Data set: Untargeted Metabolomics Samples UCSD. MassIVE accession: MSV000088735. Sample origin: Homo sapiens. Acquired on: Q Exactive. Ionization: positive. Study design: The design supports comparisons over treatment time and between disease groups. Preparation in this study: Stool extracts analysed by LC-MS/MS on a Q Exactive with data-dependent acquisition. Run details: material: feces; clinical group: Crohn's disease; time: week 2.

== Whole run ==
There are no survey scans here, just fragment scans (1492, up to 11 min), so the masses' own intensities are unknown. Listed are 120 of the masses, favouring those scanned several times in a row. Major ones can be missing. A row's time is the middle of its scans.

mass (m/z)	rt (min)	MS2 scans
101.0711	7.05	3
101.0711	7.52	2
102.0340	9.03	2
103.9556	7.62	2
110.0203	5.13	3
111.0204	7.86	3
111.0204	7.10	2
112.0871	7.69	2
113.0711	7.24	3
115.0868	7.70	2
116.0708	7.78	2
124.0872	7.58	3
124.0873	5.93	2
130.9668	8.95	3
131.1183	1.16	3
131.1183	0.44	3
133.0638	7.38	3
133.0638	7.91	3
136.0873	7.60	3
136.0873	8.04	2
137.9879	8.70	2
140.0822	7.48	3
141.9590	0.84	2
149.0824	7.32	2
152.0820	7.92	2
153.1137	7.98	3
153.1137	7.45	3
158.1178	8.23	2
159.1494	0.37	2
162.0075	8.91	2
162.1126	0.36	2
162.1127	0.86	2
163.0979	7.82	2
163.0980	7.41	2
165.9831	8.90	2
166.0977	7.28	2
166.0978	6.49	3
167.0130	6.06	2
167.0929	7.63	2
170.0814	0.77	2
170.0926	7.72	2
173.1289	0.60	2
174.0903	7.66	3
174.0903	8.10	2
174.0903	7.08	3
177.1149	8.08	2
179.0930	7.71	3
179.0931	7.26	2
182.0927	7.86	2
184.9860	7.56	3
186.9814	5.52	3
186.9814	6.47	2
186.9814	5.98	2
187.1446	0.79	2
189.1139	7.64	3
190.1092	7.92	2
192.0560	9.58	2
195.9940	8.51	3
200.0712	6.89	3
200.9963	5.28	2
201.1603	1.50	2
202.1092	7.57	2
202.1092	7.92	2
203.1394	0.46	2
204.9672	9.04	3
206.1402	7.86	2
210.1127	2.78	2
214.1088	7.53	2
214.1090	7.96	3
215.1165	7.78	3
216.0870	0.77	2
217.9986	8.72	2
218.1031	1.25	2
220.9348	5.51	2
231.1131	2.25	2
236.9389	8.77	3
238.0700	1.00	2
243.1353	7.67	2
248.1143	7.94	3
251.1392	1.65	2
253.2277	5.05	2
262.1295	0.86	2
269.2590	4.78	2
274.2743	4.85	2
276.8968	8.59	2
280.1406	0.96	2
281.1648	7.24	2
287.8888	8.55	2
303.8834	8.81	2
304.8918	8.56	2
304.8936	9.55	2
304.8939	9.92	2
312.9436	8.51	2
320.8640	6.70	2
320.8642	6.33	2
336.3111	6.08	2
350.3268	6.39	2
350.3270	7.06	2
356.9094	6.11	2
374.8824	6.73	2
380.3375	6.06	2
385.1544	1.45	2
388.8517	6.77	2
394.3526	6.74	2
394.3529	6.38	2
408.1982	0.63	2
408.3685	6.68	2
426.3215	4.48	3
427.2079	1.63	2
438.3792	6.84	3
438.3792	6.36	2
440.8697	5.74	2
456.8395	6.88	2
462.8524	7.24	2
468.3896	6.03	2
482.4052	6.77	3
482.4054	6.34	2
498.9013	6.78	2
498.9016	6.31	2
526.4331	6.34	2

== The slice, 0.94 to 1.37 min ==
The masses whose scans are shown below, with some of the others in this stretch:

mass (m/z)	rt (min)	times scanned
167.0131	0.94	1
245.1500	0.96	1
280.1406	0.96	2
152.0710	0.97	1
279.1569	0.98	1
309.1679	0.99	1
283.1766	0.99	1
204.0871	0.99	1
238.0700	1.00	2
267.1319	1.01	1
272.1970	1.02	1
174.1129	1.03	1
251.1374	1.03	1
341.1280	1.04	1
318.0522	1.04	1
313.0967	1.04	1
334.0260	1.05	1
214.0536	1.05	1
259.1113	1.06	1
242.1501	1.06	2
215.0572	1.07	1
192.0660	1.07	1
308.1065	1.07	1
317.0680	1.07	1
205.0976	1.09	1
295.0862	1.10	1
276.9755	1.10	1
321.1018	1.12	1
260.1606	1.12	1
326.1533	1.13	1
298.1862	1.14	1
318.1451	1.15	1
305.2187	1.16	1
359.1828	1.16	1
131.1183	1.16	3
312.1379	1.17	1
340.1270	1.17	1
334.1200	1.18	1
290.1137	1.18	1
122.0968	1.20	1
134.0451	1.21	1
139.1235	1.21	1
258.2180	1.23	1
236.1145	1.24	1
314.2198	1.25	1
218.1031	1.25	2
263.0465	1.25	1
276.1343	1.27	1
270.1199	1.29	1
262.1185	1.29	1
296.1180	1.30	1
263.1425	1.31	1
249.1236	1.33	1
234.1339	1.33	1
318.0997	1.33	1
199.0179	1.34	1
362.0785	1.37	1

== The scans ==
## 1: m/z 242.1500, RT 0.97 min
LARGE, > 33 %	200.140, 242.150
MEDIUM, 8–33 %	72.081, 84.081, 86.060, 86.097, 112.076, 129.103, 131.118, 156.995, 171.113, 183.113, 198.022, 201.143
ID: C11H20N3O3+; most likely C11H19N3O3 as [M+H]+. No structure assigned. Estimated probability 0.73.
Ranked candidates for C11H19N3O3 [M+H]+:
  0.19 CC(=O)NCCCCNC(=O)C1CCC(=O)N1 (in silico)
  0.81 none of these
Peak formulas, by exact mass:
  242.150 C11H20N3O3+ (precursor)
  200.140 C9H18N3O2+ loss of C2H2O
  183.113 C9H15N2O2+ loss of C2H5NO
  171.113 C8H15N2O2+ loss of C3H5NO
  131.118 C6H15N2O+
  129.103 C6H13N2O+
  112.076 C6H10NO+
  86.097 C5H12N+
  86.060 C4H8NO+
  84.081 C5H10N+
  72.081 C4H10N+

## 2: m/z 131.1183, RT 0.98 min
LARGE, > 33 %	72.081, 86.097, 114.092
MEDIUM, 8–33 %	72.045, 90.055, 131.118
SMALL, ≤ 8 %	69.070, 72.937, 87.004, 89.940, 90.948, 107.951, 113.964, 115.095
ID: The ion is C6H15N2O+. Estimated probability 1.00.
Ranked candidates for C6H14N2O [M+H]+:
  0.18 N-acetylputrescine, CC(=O)NCCCCN
  0.04 N-(5-aminopentyl)formamide, NCCCCCNC=O
  0.78 none of these
Peak formulas, by exact mass:
  131.118 C6H15N2O+ (precursor)
  114.092 C6H12NO+ loss of NH3
  86.097 C5H12N+ loss of CH3NO
  72.081 C4H10N+ loss of C2H5NO
  72.045 C3H6NO+ loss of C3H9N

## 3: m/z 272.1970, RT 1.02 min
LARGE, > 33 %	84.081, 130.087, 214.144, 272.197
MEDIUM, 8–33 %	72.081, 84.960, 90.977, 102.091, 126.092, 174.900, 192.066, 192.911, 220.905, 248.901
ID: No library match. Formula candidates: C13H26N3O3+, score 0.13. By mass alone: 130.087 C6H12NO2+, 126.092 C7H12NO+, 102.091 C5H12NO+, 84.081 C5H10N+, 72.081 C4H10N+.

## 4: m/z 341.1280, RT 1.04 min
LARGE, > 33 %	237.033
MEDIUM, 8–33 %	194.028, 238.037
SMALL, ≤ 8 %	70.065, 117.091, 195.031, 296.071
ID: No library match. Formula candidates: C14H21N4O4S+, score 0.50.

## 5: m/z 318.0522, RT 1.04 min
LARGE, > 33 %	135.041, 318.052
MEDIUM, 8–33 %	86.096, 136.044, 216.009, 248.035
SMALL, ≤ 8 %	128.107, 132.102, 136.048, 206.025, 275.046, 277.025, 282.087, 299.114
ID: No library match. Formula candidates: C7H17N3O7PS+, score 0.28. By mass alone: 86.096 C5H12N+.

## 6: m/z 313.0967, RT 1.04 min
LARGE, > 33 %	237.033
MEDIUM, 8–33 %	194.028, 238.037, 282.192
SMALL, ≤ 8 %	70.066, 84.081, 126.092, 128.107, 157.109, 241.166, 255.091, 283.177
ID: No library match. Formula candidates: C12H17N4O4S+, score 0.84. Top candidate: [M+H]+ of C12H16N4O4S. Assuming C12H17N4O4S+: fragment formulas: 237.033 C10H9N2O3S+, 194.028 C9H8NO2S+, 157.109 C6H13N4O+, 126.092 C7H12NO+, 84.081 C5H10N+.

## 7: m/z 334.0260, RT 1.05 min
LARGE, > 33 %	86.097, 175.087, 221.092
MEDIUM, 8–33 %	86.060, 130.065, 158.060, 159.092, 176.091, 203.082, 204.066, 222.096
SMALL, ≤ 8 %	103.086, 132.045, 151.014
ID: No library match. Formula candidates: C11H13ClN3O5S+, score 0.12; C12H13KN3O4S+, score 0.08. By mass alone: 130.065 C9H8N+, 103.086 C4H11N2O+, 86.097 C5H12N+, 86.060 C4H8NO+.

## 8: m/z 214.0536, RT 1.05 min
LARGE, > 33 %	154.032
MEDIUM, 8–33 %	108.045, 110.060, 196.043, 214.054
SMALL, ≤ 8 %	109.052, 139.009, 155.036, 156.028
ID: The ion is C9H12NO3S+. Estimated probability 0.96.
Peak formulas, by exact mass:
  214.054 C9H12NO3S+ (precursor)
  196.043 C9H10NO2S+ loss of H2O
  154.032 C7H8NOS+ loss of C2H4O2
  110.060 C6H8NO+
  108.045 C6H6NO+

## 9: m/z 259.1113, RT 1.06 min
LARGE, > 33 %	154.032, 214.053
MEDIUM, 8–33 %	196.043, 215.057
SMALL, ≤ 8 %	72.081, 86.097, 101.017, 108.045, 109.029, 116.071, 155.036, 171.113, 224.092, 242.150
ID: The ion is C11H19N2O3S+. Estimated probability 0.98.
Peak formulas, by exact mass:
  214.053 C9H12NO3S+ loss of C2H7N
  196.043 C9H10NO2S+
  171.113 C8H15N2O2+ loss of C3H4OS
  154.032 C7H8NOS+

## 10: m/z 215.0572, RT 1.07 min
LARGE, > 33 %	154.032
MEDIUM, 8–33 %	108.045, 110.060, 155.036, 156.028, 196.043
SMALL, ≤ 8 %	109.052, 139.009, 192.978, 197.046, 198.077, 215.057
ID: [M+H]+ of C9H11NO3S; best candidate, uncertain: N-(4-hydroxy-3-methylsulfinylphenyl)acetamide, CC(=O)Nc1ccc(O)c(S(C)=O)c1. The selected precursor is its M+1 isotope peak. Estimated probability 0.59.

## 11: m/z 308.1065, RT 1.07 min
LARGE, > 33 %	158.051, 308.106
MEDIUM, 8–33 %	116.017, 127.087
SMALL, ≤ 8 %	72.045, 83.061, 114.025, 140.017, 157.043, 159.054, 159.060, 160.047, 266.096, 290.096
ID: Formula C14H17N3O3S ([M+H]+), rings plus double bonds: 8. No structure assigned.
Peak formulas, by exact mass:
  308.106 C14H18N3O3S+ (precursor)
  159.060 C6H11N2OS+
  127.087 C6H11N2O+
  116.017 C4H6NOS+
  72.045 C3H6NO+

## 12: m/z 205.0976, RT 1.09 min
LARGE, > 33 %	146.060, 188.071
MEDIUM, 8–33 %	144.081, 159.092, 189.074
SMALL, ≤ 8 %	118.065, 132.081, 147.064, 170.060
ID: C11H12N2O2, seen as [M+H]+. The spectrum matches Tryptophan, NC(Cc1c[nH]c2ccccc12)C(=O)O (MSI level 2). The spectrum does not separate it from O=C(O)CNCc1c[nH]c2ccccc12.
Peak formulas, by exact mass:
  188.071 C11H10NO2+ loss of NH3
  170.060 C11H8NO+ loss of H2O + NH3
  159.092 C10H11N2+ loss of CH2O2
  146.060 C9H8NO+ loss of C2H5NO
  144.081 C10H10N+ loss of CH3NO2
  132.081 C9H10N+ loss of C2H3NO2
  118.065 C8H8N+ loss of C3H5NO2

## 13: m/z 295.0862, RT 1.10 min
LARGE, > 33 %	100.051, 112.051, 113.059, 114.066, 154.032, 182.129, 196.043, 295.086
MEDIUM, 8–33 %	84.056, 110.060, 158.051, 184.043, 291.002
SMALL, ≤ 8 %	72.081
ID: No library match. No formula scored well. By mass alone: 114.066 C4H8N3O+, 112.051 C4H6N3O+, 110.060 C6H8NO+, 100.051 C3H6N3O+, 84.056 C3H6N3+, 72.081 C4H10N+.

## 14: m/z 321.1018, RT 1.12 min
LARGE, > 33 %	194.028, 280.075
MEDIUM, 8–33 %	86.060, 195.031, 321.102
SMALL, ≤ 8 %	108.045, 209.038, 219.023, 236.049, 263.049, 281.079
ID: Tentative composition C14H17N4O3S+. Estimated probability 0.80.
Peak formulas, by exact mass:
  321.102 C14H17N4O3S+ (precursor)
  280.075 C12H14N3O3S+ loss of C2H3N
  236.049 C10H10N3O2S+ loss of C4H7NO
  209.038 C9H9N2O2S+
  194.028 C9H8NO2S+
  86.060 C4H8NO+

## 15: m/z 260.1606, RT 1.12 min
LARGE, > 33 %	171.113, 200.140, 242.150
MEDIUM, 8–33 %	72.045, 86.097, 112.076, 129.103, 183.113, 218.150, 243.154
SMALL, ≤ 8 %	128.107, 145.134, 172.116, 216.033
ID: The ion is C11H22N3O4+. Estimated probability 0.99. Class: Carboxylic acids and derivatives.
Peak formulas, by exact mass:
  242.150 C11H20N3O3+ loss of H2O
  218.150 C9H20N3O3+ loss of C2H2O
  200.140 C9H18N3O2+ loss of C2H4O2
  183.113 C9H15N2O2+ loss of C2H7NO2
  171.113 C8H15N2O2+ loss of C3H7NO2
  145.134 C7H17N2O+
  129.103 C6H13N2O+
  128.107 C7H14NO+
  112.076 C6H10NO+
  86.097 C5H12N+
  72.045 C3H6NO+

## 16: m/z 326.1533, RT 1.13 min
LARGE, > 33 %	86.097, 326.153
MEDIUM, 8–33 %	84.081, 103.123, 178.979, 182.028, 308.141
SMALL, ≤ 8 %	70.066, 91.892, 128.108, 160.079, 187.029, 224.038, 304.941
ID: C15H24N3O3S+; most likely C15H23N3O3S as [M+H]+. No structure assigned. A better scan would help confirm this. Estimated probability 0.74.
Peak formulas, by exact mass:
  326.153 C15H24N3O3S+ (precursor)
  224.038 C10H10NO3S+
  182.028 C8H8NO2S+
  160.079 C7H14NOS+
  128.108 C7H14NO+
  103.123 C5H15N2+
  86.097 C5H12N+
  84.081 C5H10N+
  70.066 C4H8N+

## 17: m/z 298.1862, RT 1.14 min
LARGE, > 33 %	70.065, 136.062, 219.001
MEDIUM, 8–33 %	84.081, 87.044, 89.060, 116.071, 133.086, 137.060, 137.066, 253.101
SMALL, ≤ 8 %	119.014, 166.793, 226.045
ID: The ion is C12H28NO7+. A better scan would help confirm this.

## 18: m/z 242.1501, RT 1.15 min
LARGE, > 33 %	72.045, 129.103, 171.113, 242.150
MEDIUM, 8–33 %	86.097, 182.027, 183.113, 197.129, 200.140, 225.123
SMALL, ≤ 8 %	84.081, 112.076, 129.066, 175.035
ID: Tentative composition C11H20N3O3+. Estimated probability 0.86.
Peak formulas, by exact mass:
  242.150 C11H20N3O3+ (precursor)
  225.123 C11H17N2O3+ loss of NH3
  200.140 C9H18N3O2+ loss of C2H2O
  197.129 C10H17N2O2+ loss of CH3NO
  183.113 C9H15N2O2+ loss of C2H5NO
  171.113 C8H15N2O2+ loss of C3H5NO
  129.103 C6H13N2O+
  129.066 C5H9N2O2+
  112.076 C6H10NO+
  86.097 C5H12N+
  84.081 C5H10N+
  72.045 C3H6NO+

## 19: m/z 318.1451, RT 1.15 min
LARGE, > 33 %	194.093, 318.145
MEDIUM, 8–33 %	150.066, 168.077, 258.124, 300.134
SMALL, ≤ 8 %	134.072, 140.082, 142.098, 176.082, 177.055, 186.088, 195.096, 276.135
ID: C16H20N3O4+; most likely C16H19N3O4 as [M+H]+. No structure assigned. Estimated probability 0.99. Class: Phenols.
Peak formulas, by exact mass:
  318.145 C16H20N3O4+ (precursor)
  300.134 C16H18N3O3+ loss of H2O
  276.135 C14H18N3O3+ loss of C2H2O
  258.124 C14H16N3O2+ loss of C2H4O2
  194.093 C9H12N3O2+
  186.088 C7H12N3O3+
  177.055 C10H9O3+
  176.082 C9H10N3O+
  168.077 C7H10N3O2+
  150.066 C7H8N3O+
  142.098 C6H12N3O+
  140.082 C6H10N3O+
  134.072 C7H8N3+

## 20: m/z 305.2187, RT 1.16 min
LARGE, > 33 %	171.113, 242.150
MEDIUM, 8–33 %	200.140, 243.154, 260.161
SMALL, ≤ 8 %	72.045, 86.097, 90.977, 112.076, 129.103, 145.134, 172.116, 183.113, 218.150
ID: Tentative composition C13H29N4O4+. Estimated probability 0.53.
Peak formulas, by exact mass:
  260.161 C11H22N3O4+ loss of C2H7N
  242.150 C11H20N3O3+
  218.150 C9H20N3O3+ loss of C4H9NO
  200.140 C9H18N3O2+
  171.113 C8H15N2O2+
  129.103 C6H13N2O+
  72.045 C3H6NO+

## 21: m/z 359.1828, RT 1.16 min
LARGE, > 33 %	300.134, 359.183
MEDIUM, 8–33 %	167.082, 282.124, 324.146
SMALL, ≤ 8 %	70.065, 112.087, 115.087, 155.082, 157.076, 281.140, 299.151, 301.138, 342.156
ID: C17H23N6O3+; most likely C17H22N6O3 as [M+H]+. No structure assigned. Estimated probability 0.95.
Ranked candidates for C17H22N6O3 [M+H]+:
  0.49 NC(N)=NCCCC1NC(=O)C2CC3(O)c4ccccc4NC3N2C1=O
  0.51 none of these
Peak formulas, by exact mass:
  359.183 C17H23N6O3+ (precursor)
  342.156 C17H20N5O3+ loss of NH3
  324.146 C17H18N5O2+ loss of H2O + NH3
  300.134 C16H18N3O3+ loss of CH5N3
  299.151 C16H19N4O2+ loss of CH4N2O
  282.124 C16H16N3O2+ loss of CH7N3O
  281.140 C16H17N4O+ loss of CH6N2O2
  167.082 C8H11N2O2+
  157.076 C10H9N2+
  155.082 C7H11N2O2+
  115.087 C5H11N2O+
  112.087 C5H10N3+
  70.065 C4H8N+

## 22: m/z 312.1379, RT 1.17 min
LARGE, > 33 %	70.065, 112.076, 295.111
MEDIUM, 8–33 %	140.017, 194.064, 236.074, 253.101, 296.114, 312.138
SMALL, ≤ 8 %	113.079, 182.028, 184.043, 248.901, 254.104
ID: Tentative composition C14H22N3O3S+. Estimated probability 0.65.
Peak formulas, by exact mass:
  312.138 C14H22N3O3S+ (precursor)
  295.111 C14H19N2O3S+ loss of NH3
  253.101 C12H17N2O2S+ loss of C2H5NO
  236.074 C12H14NO2S+ loss of C2H8N2O
  194.064 C10H12NOS+
  184.043 C8H10NO2S+
  182.028 C8H8NO2S+
  140.017 C6H6NOS+
  112.076 C6H10NO+
  70.065 C4H8N+

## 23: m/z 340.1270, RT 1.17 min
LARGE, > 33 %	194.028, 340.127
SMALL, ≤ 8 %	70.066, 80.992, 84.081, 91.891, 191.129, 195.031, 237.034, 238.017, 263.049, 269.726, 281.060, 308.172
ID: Elutes with scan 19, and together they fit one molecule, C16H19N3O4, as [M+H]+ there and [M+Na]+ here. The ion is then C16H19N3NaO4+.

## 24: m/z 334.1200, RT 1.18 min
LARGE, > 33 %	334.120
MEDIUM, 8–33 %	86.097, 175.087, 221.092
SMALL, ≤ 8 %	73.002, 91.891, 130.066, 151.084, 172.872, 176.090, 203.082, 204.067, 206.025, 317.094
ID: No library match. Formula candidates: C14H21N3NaO3S+, score 0.31. Mass differences fit NH3 to 317.094. By mass alone: 130.066 C9H8N+, 86.097 C5H12N+.

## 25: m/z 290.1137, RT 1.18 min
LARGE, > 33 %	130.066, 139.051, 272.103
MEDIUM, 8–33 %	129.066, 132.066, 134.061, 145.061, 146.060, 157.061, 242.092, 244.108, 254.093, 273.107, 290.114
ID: [M+H]+ of C14H15N3O4; a weak lead is O=C1NC(CO)C(=O)N2C1CC1(O)c3ccccc3NC21 or something close to it. Estimated probability 0.50.
Ranked candidates for C14H15N3O4 [M+H]+:
  0.38 O=C1NC(CO)C(=O)N2C1CC1(O)c3ccccc3NC21
  0.62 none of these
Peak formulas, by exact mass:
  290.114 C14H16N3O4+ (precursor)
  272.103 C14H14N3O3+ loss of H2O
  254.093 C14H12N3O2+ loss of 2 H2O
  244.108 C13H14N3O2+ loss of CH2O2
  242.092 C13H12N3O2+ loss of CH4O2
  157.061 C6H9N2O3+
  146.060 C9H8NO+
  145.061 C5H9N2O3+
  139.051 C6H7N2O2+
  134.061 C8H8NO+
  132.066 C5H10NO3+
  130.066 C9H8N+
  129.066 C5H9N2O2+

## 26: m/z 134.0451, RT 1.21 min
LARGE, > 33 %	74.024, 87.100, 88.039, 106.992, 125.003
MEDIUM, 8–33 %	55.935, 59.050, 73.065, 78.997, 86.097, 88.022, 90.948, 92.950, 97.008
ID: The ion is C4H8NO4+. Possibly formed in the source. Some main peaks are unassigned, so the spectrum may be mixed.

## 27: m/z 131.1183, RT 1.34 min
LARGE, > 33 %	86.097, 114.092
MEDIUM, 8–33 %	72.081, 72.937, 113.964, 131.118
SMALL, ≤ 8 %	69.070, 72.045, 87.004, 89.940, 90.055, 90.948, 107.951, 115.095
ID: The ion is C6H15N2O+. Estimated probability 1.00.
Ranked candidates for C6H14N2O [M+H]+:
  0.18 N-acetylputrescine, CC(=O)NCCCCN
  0.04 N-(5-aminopentyl)formamide, NCCCCCNC=O
  0.78 none of these
Peak formulas, by exact mass:
  131.118 C6H15N2O+ (precursor)
  114.092 C6H12NO+ loss of NH3
  86.097 C5H12N+ loss of CH3NO
  72.081 C4H10N+ loss of C2H5NO
  72.045 C3H6NO+ loss of C3H9N
  69.070 C5H9+ loss of CH6N2O

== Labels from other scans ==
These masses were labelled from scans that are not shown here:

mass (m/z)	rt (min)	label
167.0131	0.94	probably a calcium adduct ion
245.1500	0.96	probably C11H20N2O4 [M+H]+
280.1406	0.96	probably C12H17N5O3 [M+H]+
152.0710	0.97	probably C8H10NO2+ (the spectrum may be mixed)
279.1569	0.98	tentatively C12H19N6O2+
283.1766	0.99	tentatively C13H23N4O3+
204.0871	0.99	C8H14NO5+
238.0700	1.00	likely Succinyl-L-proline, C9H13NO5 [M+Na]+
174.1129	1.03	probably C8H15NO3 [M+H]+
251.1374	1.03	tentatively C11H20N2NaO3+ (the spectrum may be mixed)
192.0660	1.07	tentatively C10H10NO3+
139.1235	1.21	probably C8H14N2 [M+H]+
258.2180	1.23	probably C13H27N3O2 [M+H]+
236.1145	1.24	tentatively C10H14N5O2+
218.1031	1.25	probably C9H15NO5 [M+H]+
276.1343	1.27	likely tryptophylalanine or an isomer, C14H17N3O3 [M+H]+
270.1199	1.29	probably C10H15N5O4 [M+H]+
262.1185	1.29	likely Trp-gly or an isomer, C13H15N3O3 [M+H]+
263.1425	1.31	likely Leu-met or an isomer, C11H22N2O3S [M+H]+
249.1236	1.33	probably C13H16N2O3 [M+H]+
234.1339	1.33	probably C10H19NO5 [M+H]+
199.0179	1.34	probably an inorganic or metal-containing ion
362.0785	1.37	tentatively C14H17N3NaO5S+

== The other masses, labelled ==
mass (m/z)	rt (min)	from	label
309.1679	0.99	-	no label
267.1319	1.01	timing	probably [M+Na]+ of the molecule that gives 245.1500 (C11H20N2O4)
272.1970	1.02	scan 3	no label
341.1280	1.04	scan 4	no label
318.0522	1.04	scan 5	no label
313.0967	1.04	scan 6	no label
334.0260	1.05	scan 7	no label
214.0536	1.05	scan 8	C9H12NO3S+
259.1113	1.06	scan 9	C11H19N2O3S+
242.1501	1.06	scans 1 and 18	probably C11H19N3O3 [M+H]+
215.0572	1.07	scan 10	perhaps an isotope peak of C9H12NO3S+
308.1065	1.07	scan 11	probably C14H17N3O3S [M+H]+
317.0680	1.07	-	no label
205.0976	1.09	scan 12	putatively Tryptophan or an isomer, C11H12N2O2 [M+H]+
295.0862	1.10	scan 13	no label
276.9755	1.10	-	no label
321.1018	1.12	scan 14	tentatively C14H17N4O3S+
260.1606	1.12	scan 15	C11H22N3O4+
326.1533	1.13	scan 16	probably C15H23N3O3S [M+H]+
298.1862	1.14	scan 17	probably C12H28NO7+
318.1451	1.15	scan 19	probably C16H19N3O4 [M+H]+
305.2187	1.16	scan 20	tentatively C13H29N4O4+
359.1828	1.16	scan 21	probably C17H22N6O3 [M+H]+
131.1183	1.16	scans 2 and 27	C6H15N2O+
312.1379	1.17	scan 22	tentatively C14H22N3O3S+
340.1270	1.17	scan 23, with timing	probably [M+Na]+ of the molecule that gives 318.1451 (C16H19N3O4)
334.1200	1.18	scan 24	no label
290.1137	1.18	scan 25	tentatively O=C1NC(CO)C(=O)N2C1CC1(O)c3ccccc3NC21 or an isomer, C14H15N3O4 [M+H]+
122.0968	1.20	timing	probably [M+H-NH3]+ of the molecule that gives 139.1235 (C8H14N2)
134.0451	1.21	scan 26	probably C4H8NO4+ (the spectrum may be mixed)
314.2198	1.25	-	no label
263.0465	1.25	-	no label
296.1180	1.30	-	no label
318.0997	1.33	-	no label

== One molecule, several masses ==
- At 0.96 min, 2 masses probably come from one molecule, C11H20N2O4: 245.1500 [M+H]+ and 267.1319 [M+Na]+.
- At 1.15 min, 2 masses probably come from one molecule, C16H19N3O4: 318.1451 [M+H]+ and 340.1270 [M+Na]+.
- At 1.21 min, 2 masses probably come from one molecule, C8H14N2: 139.1235 [M+H]+ and 122.0968 [M+H-NH3]+.